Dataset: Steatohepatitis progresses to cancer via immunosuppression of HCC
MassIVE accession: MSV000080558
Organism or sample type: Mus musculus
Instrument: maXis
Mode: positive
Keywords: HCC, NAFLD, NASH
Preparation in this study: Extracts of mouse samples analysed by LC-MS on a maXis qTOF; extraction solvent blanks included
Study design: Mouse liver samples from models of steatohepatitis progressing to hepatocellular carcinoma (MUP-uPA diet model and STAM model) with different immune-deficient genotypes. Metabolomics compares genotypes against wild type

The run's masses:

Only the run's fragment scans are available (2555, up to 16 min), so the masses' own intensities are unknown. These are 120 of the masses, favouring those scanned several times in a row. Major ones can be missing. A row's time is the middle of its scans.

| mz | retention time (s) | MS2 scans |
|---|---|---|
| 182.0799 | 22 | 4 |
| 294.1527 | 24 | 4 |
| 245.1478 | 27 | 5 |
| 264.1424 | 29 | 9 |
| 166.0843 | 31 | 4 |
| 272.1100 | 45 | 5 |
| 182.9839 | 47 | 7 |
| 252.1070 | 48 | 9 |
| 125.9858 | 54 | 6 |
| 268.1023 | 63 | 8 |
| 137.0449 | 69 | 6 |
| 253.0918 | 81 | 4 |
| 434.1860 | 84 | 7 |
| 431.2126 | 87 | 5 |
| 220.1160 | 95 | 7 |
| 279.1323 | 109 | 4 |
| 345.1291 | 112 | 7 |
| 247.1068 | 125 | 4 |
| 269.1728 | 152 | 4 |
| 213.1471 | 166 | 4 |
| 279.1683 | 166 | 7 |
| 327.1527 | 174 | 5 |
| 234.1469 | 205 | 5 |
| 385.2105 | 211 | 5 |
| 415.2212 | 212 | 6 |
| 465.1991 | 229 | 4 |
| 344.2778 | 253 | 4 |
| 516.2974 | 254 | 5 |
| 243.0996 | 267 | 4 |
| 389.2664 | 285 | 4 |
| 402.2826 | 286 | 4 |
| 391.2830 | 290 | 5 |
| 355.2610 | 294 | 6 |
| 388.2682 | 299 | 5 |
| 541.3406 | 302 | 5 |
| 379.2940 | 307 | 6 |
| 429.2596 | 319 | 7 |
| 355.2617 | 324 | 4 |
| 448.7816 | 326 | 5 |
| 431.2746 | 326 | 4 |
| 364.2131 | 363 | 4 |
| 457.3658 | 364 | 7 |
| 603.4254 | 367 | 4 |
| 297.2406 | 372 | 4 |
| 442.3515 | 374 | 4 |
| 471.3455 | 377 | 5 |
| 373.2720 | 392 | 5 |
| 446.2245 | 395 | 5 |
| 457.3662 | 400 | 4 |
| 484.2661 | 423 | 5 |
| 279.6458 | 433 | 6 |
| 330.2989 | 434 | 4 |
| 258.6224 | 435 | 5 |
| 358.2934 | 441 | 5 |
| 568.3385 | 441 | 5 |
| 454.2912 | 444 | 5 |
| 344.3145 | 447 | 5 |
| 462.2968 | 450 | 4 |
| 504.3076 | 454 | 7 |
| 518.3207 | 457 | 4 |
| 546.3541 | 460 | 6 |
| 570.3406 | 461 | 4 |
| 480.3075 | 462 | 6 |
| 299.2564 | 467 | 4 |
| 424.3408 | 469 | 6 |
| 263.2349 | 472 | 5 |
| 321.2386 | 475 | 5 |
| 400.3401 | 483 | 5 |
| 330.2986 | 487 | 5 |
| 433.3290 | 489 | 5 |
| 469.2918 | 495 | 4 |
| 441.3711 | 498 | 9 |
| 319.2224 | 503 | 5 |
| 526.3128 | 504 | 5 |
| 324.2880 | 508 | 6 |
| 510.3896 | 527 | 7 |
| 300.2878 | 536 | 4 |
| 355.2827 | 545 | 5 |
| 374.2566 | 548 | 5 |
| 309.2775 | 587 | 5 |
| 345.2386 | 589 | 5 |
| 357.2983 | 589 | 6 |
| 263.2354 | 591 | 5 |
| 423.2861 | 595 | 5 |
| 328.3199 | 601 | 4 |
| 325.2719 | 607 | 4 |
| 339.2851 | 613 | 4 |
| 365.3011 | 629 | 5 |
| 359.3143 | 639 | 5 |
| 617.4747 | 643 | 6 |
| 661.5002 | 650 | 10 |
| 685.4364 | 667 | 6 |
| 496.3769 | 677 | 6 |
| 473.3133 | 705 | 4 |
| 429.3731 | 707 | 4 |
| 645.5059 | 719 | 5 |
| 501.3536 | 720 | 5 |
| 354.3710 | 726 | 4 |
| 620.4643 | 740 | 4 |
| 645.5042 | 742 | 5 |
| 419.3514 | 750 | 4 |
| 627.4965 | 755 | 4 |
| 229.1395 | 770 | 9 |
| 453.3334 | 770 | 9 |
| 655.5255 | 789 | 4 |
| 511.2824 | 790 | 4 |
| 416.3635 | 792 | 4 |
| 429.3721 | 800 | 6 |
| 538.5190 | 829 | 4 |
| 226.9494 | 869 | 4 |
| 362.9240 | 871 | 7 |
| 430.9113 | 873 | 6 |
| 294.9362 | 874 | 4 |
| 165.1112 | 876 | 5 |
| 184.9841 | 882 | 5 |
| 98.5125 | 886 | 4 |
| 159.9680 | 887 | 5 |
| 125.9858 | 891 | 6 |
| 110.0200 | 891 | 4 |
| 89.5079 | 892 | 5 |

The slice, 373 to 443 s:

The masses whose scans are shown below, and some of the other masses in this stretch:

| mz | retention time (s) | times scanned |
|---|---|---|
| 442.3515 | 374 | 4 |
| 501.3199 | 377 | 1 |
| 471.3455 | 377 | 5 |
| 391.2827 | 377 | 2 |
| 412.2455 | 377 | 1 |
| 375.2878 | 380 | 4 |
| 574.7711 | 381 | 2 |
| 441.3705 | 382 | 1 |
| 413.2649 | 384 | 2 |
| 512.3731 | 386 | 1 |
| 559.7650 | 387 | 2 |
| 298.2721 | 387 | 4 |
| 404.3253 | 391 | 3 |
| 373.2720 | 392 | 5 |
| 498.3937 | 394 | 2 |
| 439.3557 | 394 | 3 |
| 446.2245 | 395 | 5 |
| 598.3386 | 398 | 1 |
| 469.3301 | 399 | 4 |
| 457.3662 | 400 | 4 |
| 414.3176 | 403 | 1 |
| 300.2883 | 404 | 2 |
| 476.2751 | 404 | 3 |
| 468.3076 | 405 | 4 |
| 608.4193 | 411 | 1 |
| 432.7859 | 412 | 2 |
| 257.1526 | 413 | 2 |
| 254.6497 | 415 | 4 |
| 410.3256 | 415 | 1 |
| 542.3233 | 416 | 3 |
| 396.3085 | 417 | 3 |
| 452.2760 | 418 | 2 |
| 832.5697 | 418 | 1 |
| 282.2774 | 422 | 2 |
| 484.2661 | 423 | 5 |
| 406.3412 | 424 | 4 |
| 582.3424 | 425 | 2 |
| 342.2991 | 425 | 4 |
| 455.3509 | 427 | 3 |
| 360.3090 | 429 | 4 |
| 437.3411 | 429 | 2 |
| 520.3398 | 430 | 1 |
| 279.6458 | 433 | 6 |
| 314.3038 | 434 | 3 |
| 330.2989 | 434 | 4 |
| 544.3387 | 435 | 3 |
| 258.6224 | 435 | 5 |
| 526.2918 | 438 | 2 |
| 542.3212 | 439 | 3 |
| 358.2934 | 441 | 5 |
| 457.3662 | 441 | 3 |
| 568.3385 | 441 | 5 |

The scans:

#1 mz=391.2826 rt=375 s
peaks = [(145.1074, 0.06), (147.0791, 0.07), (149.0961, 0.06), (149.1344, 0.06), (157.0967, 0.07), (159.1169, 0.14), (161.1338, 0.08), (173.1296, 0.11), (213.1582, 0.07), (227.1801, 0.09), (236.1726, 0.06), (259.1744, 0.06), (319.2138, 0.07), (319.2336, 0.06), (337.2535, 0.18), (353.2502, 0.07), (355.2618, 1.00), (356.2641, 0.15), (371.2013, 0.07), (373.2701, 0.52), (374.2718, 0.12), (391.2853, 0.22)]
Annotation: Composition C24H39O4+; not identified further. Estimated probability 1.00. Class: Steroids and steroid derivatives.
Peak assignments: 147.0791: C10H11O+; 149.0961: C10H13O+; 159.1169: C12H15+; 227.1801: C17H23+; 337.2535: C24H33O+ (loss of 3 H2O); 355.2618: C24H35O2+ (loss of 2 H2O); 373.2701: C24H37O3+ (loss of H2O); 391.2853: C24H39O4+ precursor
Chance of each structure for C24H38O4 [M+H]+: 0.07 3a,7k-chenodeoxy-cholic-acid, CC(CCC(=O)O)C1CCC2C3C(=O)CC4CC(O)CCC4(C)C3CCC12C; 0.03 3beta-Hydroxy-11-oxo-5beta-cholan-24-oic Acid, CC(CCC(=O)O)C1CCC2C3CCC4CC(O)CCC4(C)C3C(=O)CC12C; 0.90 other

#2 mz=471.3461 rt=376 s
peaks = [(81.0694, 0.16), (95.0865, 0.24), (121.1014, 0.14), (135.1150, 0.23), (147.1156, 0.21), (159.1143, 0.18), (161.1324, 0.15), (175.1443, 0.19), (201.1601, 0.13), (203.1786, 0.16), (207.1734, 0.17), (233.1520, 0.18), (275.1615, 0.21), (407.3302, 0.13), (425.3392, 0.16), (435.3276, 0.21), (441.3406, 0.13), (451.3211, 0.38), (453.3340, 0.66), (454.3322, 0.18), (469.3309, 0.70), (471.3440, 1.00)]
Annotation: Ion C30H47O4+, likely [M+H]+ of C30H46O4; structure open. Estimated probability 0.85.
Peak assignments: 81.0694: C6H9+; 121.1014: C9H13+; 135.1150: C10H15+; 147.1156: C11H15+; 161.1324: C12H17+; 203.1786: C15H23+; 207.1734: C14H23O+; 233.1520: C15H21O2+; 275.1615: C17H23O3+; 407.3302: C29H43O+ (loss of CH2O2 + H2O); 425.3392: C29H45O2+ (loss of CH2O2); 453.3340: C30H45O3+ (loss of H2O); 471.3440: C30H47O4+ precursor
Chance of each structure for C30H46O4 [M+H]+: 0.46 enoxolone, CC1(C(=O)O)CCC2(C)CCC3(C)C(=CC(=O)C4C5(C)CCC(O)C(C)(C)C5CCC43C)C2C1; 0.06 CC(=CCCC(CO)C1CCC2(C)C3=C(CCC12C)C1(C)CCC(=O)C(C)(C)C1CC3)C(=O)O; 0.03 Macedonic acid, CC12CCC3(C)C(=C1CC(C)(C(=O)O)C(O)C2)C=CC1C2(C)CCC(O)C(C)(C)C2CCC13C; 0.45 other

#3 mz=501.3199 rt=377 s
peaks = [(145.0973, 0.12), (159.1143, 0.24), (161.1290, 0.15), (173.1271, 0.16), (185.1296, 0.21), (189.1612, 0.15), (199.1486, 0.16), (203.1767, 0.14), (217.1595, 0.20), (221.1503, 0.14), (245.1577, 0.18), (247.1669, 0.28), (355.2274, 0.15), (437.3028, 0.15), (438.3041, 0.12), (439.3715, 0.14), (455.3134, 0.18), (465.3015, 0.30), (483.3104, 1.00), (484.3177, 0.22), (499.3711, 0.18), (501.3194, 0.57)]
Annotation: Composition C30H45O6+; not identified further. Estimated probability 0.98.
Peak assignments: 189.1612: C14H21+; 199.1486: C15H19+; 203.1767: C15H23+; 217.1595: C15H21O+; 247.1669: C16H23O2+; 355.2274: C23H31O3+; 437.3028: C29H41O3+ (loss of CH2O2 + H2O); 455.3134: C29H43O4+ (loss of CH2O2); 465.3015: C30H41O4+ (loss of 2 H2O); 483.3104: C30H43O5+ (loss of H2O); 501.3194: C30H45O6+ precursor

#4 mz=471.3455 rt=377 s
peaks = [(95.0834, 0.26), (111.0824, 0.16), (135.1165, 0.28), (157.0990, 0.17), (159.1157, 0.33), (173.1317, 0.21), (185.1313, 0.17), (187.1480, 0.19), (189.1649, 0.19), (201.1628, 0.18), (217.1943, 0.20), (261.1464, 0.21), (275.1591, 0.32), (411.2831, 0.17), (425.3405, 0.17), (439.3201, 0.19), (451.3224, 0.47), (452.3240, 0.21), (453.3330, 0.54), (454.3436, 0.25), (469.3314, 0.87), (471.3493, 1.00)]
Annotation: Neutral losses: H2O to 453.3330, CH4O to 439.3201, CH2O2 to 425.3405. Fragments with one fitting formula: 173.1317 C13H17+, 135.1165 C10H15+. No confident formula. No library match.

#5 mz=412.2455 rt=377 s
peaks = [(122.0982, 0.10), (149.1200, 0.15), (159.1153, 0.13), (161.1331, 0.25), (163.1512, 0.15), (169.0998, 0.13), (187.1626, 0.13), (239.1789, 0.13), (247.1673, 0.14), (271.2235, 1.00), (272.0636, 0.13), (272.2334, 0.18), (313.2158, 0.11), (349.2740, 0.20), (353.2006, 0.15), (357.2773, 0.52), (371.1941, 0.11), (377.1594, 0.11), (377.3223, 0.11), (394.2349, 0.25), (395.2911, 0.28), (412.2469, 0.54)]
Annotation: Level 3: LPE 13:0 | C18H38NO7P | [M+H]+.
Peak assignments: 159.1153: C12H15+; 161.1331: C12H17+; 169.0998: C13H13+; 247.1673: C16H23O2+; 271.2235: C16H31O3+; 394.2349: C18H37NO6P+ (loss of H2O); 412.2469: C18H39NO7P+ precursor

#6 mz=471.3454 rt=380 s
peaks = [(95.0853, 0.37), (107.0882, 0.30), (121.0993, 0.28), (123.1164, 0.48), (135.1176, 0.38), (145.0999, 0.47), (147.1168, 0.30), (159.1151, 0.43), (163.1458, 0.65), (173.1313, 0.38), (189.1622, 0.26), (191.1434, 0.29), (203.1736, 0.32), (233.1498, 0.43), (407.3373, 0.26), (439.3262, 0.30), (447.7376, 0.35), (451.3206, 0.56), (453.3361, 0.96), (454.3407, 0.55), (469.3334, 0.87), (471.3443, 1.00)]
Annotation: Ion C30H47O4+, likely [M+H]+ of C30H46O4; structure open.

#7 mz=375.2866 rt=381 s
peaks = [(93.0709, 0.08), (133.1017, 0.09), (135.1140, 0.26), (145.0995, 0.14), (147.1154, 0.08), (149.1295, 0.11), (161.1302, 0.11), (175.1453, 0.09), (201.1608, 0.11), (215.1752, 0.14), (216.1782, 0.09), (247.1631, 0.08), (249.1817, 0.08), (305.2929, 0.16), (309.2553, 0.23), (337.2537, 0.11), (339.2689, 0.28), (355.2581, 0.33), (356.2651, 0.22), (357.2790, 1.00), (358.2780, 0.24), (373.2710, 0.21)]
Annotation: Composition C24H39O3+; not identified further. Estimated probability 0.98.
Peak assignments: 133.1017: C10H13+; 145.0995: C11H13+; 147.1154: C11H15+; 161.1302: C12H17+; 201.1608: C15H21+; 249.1817: C16H25O2+; 309.2553: C23H33+; 339.2689: C24H35O+ (loss of 2 H2O); 357.2790: C24H37O2+ (loss of H2O)

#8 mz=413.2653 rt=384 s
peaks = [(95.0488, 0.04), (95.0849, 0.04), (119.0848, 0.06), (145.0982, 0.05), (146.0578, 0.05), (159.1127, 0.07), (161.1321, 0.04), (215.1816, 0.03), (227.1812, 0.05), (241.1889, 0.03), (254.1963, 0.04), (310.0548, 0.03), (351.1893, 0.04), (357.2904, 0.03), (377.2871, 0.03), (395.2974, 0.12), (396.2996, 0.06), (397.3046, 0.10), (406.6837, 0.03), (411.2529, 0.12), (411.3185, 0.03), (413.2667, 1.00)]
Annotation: Ion formula probably C24H38NaO4+. This scan alone may not settle the call.

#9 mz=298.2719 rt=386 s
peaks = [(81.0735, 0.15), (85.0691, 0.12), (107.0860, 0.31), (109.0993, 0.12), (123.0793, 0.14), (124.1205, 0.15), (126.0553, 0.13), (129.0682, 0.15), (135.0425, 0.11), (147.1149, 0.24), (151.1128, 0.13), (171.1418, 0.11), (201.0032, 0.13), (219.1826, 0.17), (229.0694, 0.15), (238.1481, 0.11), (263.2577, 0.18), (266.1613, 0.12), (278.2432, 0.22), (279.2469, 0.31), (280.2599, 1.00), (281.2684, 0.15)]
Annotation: Composition C18H36NO2+; not identified further.

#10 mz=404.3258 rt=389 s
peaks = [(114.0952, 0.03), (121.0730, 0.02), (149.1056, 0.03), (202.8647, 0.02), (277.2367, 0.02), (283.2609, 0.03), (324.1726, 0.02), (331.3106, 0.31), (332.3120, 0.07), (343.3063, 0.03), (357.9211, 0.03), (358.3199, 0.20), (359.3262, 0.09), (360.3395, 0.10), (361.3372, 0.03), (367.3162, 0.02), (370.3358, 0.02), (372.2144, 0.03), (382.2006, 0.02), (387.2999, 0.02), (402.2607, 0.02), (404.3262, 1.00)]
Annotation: Ion C24H42N3O2+, likely [M+H]+ of C24H41N3O2; structure open. Estimated probability 0.90. Class: Carboxylic acids and derivatives. This scan alone may not settle the call.
Peak assignments: 149.1056: C9H13N2+; 283.2609: C18H35O2+; 331.3106: C22H39N2+ (loss of C2H3NO2); 343.3063: C23H39N2+ (loss of CH3NO2); 358.3199: C23H40N3+ (loss of CH2O2); 387.2999: C24H39N2O2+ (loss of NH3); 404.3262: C24H42N3O2+ precursor
Chance of each structure for C24H41N3O2 [M+H]+: 0.18 CCCCCCCCC=CCCCCCCCC1NC(C(=O)O)Cc2[nH]cnc21 (in silico); 0.82 other

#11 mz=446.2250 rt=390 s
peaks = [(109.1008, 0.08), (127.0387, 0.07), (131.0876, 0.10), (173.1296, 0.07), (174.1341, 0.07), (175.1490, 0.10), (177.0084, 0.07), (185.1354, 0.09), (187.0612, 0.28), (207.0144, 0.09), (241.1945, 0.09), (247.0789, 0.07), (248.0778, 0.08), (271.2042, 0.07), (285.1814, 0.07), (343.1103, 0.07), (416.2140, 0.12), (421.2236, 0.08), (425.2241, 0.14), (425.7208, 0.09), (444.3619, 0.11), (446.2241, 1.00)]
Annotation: Neutral losses: CH2O to 416.2140. Fragments with one fitting formula: 109.1008 C8H13+. No confident formula. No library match.

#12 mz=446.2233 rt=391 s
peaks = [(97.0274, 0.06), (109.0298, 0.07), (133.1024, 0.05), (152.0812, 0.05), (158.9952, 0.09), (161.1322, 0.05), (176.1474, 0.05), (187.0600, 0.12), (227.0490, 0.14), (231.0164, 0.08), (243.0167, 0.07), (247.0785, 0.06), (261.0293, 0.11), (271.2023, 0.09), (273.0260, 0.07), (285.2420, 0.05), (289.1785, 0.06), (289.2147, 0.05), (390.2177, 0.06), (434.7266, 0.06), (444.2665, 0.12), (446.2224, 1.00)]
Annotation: Fragments with one fitting formula: 161.1322 C12H17+. No confident formula. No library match.

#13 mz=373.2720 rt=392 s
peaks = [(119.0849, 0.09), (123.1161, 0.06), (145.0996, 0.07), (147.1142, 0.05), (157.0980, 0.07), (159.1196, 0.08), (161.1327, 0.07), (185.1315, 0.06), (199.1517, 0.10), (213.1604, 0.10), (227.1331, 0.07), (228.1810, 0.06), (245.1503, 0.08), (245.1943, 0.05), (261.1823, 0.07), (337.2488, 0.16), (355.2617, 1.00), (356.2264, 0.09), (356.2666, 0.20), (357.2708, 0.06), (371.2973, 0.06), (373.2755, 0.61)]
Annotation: Neutral losses: H2O to 355.2617, 2 H2O to 337.2488. Formula candidates: C24H37O3+, score 0.92. Assuming C24H37O3+: fragments: 355.2617 C24H35O2+, 337.2488 C24H33O+, 261.1823 C17H25O2+, 245.1503 C16H21O2+, 185.1315 C14H17+, 161.1327 C12H17+, 145.0996 C11H13+, 123.1161 C9H15+, 119.0849 C9H11+. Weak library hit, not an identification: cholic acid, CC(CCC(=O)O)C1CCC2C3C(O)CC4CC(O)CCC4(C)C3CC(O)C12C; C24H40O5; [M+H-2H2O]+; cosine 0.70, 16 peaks.

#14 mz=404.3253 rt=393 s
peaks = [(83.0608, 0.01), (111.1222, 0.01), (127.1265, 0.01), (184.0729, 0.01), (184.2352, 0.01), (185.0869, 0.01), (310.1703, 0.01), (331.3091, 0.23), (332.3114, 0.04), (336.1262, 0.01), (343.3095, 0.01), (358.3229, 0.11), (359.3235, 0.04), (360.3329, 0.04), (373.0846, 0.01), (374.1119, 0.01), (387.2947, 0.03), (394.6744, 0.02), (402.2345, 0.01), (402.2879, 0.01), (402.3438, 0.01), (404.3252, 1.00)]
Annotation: Ion C24H42N3O2+, likely [M+H]+ of C24H41N3O2; structure open. Estimated probability 0.90. Class: Carboxylic acids and derivatives. This scan alone may not settle the call.
Peak assignments: 83.0608: C4H7N2+; 331.3091: C22H39N2+ (loss of C2H3NO2); 343.3095: C23H39N2+ (loss of CH3NO2); 358.3229: C23H40N3+ (loss of CH2O2); 360.3329: C23H42N3+ (loss of CO2); 404.3252: C24H42N3O2+ precursor
Chance of each structure for C24H41N3O2 [M+H]+: 0.18 CCCCCCCCC=CCCCCCCCC1NC(C(=O)O)Cc2[nH]cnc21 (in silico); 0.82 other

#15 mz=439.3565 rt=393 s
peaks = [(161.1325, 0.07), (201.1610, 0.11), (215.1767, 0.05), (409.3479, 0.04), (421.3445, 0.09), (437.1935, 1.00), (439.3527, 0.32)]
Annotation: Ion formula probably C30H47O2+. This scan alone may not settle the call. Some main peaks are unassigned, so the spectrum may be mixed.

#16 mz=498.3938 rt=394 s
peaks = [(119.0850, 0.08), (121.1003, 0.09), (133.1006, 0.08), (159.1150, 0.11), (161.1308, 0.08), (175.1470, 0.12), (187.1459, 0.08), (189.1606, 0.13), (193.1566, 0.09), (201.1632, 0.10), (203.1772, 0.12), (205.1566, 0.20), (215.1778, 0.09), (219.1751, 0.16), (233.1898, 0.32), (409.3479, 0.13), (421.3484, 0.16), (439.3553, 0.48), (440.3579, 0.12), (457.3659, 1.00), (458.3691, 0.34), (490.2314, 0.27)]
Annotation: Ion formula probably C32H52NO3+. Estimated probability 0.78.
Peak assignments: 119.0850: C9H11+; 121.1003: C9H13+; 133.1006: C10H13+; 159.1150: C12H15+; 161.1308: C12H17+; 175.1470: C13H19+; 187.1459: C14H19+; 193.1566: C13H21O+; 201.1632: C15H21+; 203.1772: C15H23+; 205.1566: C14H21O+; 215.1778: C16H23+; 219.1751: C15H23O+; 233.1898: C16H25O+; 409.3479: C29H45O+ (loss of C3H7NO2); 439.3553: C30H47O2+ (loss of C2H5NO); 457.3659: C30H49O3+ (loss of C2H3N)

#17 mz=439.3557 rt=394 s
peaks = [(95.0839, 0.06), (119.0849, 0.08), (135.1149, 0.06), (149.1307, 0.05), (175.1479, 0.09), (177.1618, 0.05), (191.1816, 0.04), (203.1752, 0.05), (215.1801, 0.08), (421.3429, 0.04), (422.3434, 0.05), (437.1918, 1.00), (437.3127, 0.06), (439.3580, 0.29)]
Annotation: Ion formula probably C30H47O2+. Some main peaks are unassigned, so the spectrum may be mixed.

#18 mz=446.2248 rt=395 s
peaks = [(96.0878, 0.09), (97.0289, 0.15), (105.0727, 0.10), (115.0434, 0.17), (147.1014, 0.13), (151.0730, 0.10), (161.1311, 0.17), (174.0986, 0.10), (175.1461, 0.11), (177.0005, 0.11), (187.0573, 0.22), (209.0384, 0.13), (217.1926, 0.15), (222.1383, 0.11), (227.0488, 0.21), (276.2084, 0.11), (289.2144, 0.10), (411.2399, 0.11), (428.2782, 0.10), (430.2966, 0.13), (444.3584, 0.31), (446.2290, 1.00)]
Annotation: Fragments with one fitting formula: 97.0289 C5H5O2+. No confident formula. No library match.

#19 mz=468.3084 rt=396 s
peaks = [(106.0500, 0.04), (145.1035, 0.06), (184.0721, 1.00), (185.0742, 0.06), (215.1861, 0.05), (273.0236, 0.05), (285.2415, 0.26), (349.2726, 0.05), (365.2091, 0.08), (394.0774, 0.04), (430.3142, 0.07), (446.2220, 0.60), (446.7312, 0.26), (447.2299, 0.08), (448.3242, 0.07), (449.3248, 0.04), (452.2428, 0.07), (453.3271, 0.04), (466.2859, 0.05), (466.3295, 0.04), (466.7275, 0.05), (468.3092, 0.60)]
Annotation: Ion formula probably C22H47NO7P+. Estimated probability 0.56.
Peak assignments: 106.0500: C3H8NO3+; 184.0721: C5H15NO4P+; 285.2415: C17H33O3+; 468.3092: C22H47NO7P+ precursor

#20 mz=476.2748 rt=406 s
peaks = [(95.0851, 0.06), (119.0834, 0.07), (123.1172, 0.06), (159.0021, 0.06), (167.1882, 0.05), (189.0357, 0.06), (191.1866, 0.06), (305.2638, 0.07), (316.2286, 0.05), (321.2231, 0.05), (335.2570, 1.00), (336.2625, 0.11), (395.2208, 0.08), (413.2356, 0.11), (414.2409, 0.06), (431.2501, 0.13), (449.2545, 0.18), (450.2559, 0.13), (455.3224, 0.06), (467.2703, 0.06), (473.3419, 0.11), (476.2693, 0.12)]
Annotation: lysophosphatidylethanolamine; LPE 18:3; C23H42NO7P; [M+H]+.
Peak assignments: 95.0851: C7H11+; 119.0834: C9H11+; 123.1172: C9H15+; 335.2570: C21H35O3+; 414.2409: C21H37NO5P+ (loss of C2H6O2); 431.2501: C22H40O6P+ (loss of CH3NO); 450.2559: C21H41NO7P+ (loss of C2H2); 476.2693: C23H43NO7P+ precursor

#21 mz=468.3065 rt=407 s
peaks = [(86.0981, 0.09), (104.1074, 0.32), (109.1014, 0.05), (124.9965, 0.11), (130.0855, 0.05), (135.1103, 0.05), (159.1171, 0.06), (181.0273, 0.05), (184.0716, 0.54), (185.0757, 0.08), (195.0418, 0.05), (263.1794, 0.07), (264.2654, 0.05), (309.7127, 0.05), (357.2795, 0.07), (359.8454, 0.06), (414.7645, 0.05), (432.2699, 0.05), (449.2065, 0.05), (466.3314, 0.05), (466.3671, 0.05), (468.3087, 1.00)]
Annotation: LPC 14:0, C22H46NO7P, [M+H]+; lysophosphatidylcholine by its class-specific fragments.
Peak assignments: 104.1074: C5H14NO+; 109.1014: C8H13+; 130.0855: C6H12NO2+; 159.1171: C12H15+; 184.0716: C5H15NO4P+; 264.2654: C18H34N+; 468.3087: C22H47NO7P+ precursor

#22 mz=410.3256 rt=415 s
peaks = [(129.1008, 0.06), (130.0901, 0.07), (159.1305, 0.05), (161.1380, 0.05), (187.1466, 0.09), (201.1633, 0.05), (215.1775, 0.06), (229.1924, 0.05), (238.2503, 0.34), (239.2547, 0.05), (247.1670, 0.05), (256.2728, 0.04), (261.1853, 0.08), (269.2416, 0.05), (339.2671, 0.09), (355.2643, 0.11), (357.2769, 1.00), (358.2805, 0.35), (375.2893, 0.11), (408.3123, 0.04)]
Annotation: Composition C24H44NO4+; not identified further. Estimated probability 0.99.
Peak assignments: 187.1466: C14H19+; 201.1633: C15H21+; 215.1775: C16H23+; 238.2503: C16H32N+; 339.2671: C24H35O+; 357.2769: C24H37O2+ (loss of 2 H2O + NH3); 375.2893: C24H39O3+ (loss of H2O + NH3)

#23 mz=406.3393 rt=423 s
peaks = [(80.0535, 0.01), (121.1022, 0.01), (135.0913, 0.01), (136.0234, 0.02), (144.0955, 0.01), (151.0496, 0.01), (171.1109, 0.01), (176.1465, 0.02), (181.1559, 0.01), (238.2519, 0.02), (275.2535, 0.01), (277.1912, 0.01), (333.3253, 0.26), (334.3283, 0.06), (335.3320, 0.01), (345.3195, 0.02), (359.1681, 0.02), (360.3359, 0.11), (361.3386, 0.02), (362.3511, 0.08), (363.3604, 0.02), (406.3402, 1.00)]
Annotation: Ion C24H44N3O2+, likely [M+H]+ of C24H43N3O2; structure open. Estimated probability 0.93. Class: Carboxylic acids and derivatives.
Peak assignments: 135.0913: C8H11N2+; 151.0496: C7H7N2O2+; 171.1109: C8H15N2O2+; 238.2519: C16H32N+; 277.1912: C16H25N2O2+; 333.3253: C22H41N2+ (loss of C2H3NO2); 360.3359: C23H42N3+ (loss of CH2O2); 362.3511: C23H44N3+ (loss of CO2); 406.3402: C24H44N3O2+ precursor

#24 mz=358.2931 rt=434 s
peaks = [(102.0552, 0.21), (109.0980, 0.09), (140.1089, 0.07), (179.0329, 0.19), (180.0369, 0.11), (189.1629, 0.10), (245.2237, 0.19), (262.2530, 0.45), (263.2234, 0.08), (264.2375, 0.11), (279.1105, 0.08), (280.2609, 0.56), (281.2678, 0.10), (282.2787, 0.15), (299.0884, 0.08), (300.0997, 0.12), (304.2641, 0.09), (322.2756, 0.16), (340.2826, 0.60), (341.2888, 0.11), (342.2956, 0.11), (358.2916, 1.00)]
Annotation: Composition C20H40NO4+; not identified further. Estimated probability 0.98.
Peak assignments: 102.0552: C4H8NO2+; 189.1629: C14H21+; 245.2237: C18H29+; 262.2530: C18H32N+; 280.2609: C18H34NO+ (loss of C2H6O3); 282.2787: C18H36NO+ (loss of C2H4O3); 304.2641: C20H34NO+ (loss of 3 H2O); 340.2826: C20H38NO3+ (loss of H2O); 358.2916: C20H40NO4+ precursor

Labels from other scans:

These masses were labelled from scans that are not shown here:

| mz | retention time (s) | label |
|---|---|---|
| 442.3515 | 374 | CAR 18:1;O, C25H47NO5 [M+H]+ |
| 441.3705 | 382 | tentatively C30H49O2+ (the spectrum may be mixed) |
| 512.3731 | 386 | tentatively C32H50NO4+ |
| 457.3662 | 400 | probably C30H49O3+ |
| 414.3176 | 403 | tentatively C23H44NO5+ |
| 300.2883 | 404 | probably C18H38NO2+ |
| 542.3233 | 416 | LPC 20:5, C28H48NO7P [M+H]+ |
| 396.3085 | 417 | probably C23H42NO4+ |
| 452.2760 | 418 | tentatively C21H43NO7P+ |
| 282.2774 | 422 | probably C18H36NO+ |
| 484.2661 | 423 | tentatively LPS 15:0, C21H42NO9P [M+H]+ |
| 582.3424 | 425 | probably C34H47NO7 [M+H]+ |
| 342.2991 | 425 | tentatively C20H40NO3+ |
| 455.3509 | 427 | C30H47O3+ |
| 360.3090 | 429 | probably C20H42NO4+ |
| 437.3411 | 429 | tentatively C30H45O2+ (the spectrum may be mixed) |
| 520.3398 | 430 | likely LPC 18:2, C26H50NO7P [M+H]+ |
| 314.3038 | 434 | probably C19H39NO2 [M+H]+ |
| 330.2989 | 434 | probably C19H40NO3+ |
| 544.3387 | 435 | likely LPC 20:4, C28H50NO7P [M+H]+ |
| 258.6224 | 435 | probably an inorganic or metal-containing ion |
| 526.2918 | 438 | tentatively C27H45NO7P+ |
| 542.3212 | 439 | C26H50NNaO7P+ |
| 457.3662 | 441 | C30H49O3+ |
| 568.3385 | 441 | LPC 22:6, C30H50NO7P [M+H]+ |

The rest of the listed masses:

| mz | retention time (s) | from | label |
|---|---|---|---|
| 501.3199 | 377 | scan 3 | C30H45O6+ |
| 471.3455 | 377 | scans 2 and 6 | probably C30H46O4 [M+H]+ |
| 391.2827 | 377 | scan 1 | C24H39O4+ |
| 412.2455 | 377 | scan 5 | LPE 13:0, C18H38NO7P [M+H]+ |
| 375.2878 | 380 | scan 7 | C24H39O3+ |
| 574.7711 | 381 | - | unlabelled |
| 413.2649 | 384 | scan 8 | tentatively C24H38NaO4+ |
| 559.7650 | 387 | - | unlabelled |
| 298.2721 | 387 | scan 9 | probably C18H36NO2+ |
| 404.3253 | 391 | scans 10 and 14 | probably C24H41N3O2 [M+H]+ |
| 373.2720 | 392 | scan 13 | unlabelled |
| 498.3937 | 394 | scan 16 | tentatively C32H52NO3+ |
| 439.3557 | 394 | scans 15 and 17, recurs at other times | tentatively C30H47O2+ (the spectrum may be mixed) (perhaps background, or a peak's tail) |
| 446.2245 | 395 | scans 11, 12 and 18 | unlabelled |
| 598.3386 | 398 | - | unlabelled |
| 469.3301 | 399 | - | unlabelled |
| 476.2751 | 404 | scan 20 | LPE 18:3, C23H42NO7P [M+H]+ |
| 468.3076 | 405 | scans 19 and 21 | LPC 14:0, C22H46NO7P [M+H]+ |
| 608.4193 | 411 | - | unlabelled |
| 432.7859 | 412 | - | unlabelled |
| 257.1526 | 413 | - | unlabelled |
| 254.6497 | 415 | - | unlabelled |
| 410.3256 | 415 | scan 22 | C24H44NO4+ |
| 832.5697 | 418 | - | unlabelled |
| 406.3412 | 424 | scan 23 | probably C24H43N3O2 [M+H]+ |
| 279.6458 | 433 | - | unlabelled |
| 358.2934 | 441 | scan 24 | C20H40NO4+ |